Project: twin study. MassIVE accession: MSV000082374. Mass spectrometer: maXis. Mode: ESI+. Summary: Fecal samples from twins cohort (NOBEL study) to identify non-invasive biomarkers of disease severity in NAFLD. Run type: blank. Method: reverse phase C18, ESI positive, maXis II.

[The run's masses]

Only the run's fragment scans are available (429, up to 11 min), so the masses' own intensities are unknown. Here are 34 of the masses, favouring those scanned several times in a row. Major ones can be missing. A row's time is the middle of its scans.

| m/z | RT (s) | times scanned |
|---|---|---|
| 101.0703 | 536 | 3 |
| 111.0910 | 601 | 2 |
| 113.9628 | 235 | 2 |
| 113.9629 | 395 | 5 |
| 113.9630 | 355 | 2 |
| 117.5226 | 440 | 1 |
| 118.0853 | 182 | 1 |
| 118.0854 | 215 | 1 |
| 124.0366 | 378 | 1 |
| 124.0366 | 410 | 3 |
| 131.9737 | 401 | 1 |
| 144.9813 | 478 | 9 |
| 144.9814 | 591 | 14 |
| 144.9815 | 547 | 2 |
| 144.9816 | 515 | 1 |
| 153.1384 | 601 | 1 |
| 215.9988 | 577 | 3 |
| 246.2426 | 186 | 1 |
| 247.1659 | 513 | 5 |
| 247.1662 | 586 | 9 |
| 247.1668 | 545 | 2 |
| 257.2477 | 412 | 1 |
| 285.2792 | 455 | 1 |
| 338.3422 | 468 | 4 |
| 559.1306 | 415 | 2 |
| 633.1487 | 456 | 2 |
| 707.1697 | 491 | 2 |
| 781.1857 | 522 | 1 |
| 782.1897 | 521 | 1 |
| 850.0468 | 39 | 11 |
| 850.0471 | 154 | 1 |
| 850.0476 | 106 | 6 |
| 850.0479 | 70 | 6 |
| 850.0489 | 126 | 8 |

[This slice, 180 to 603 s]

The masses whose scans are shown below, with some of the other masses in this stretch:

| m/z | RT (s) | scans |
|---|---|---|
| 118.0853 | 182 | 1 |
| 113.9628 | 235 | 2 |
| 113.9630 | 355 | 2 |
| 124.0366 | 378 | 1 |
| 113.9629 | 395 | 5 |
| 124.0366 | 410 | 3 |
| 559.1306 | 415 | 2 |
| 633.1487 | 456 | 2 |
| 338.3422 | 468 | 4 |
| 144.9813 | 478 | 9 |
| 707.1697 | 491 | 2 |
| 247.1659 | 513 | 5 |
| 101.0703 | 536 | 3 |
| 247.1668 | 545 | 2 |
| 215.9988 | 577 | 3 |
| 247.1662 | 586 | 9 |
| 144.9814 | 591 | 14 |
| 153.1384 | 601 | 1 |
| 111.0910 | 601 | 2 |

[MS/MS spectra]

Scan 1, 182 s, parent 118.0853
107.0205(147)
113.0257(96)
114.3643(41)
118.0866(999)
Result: Tentative composition C5H12NO2+.

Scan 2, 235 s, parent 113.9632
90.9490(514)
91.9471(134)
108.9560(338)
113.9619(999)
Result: Reads as inorganic or metal-containing ion. A better scan would help confirm this.

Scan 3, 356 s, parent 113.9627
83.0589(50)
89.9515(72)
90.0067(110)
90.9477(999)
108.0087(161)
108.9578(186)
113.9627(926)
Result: Reads as inorganic or metal-containing ion.

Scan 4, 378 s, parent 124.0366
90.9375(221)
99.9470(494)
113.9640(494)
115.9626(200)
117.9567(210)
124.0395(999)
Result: Reads as inorganic or metal-containing ion. A better scan would help confirm this.

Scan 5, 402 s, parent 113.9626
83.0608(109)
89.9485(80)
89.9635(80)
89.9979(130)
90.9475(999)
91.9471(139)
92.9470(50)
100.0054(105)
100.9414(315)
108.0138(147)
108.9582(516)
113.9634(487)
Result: Reads as inorganic or metal-containing ion.

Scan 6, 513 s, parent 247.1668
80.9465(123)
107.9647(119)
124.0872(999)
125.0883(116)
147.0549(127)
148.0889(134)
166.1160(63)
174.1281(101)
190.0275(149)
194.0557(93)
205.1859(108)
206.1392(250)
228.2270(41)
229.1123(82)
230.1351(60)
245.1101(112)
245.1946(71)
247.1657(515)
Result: Tentative composition C12H19N6+. A better scan would help confirm this.
Assigned peaks: m/z 124.0872 C6H10N3+; m/z 206.1392 C10H16N5+ (loss of C2H3N); m/z 247.1657 precursor

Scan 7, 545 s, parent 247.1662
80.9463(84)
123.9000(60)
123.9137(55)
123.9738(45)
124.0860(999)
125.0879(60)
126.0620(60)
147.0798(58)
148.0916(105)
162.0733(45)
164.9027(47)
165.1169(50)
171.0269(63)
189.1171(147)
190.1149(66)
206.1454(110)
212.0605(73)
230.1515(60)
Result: Tentative composition C12H19N6+. This ion alone may not settle the call.
Assigned peaks: m/z 124.0860 C6H10N3+

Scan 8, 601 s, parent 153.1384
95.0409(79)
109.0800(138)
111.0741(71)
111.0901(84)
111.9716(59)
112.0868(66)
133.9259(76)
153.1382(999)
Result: Tentative composition C9H17N2+.

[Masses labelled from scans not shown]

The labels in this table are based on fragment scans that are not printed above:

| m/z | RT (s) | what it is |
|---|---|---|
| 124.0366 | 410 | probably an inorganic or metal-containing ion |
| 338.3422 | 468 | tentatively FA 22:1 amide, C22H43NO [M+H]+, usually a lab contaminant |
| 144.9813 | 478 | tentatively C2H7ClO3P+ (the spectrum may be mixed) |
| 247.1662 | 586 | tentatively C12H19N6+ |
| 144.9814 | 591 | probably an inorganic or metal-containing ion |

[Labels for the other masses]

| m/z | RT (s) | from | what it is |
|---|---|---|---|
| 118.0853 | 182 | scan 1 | tentatively C5H12NO2+ |
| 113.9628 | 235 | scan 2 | probably an inorganic or metal-containing ion |
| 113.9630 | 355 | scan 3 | probably an inorganic or metal-containing ion |
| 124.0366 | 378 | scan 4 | probably an inorganic or metal-containing ion |
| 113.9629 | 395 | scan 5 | probably an inorganic or metal-containing ion |
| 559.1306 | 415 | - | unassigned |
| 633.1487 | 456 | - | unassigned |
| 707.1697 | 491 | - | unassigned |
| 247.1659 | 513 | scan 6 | tentatively C12H19N6+ |
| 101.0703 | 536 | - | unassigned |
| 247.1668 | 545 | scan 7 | tentatively C12H19N6+ |
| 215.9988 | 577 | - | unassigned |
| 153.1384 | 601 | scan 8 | tentatively C9H17N2+ |
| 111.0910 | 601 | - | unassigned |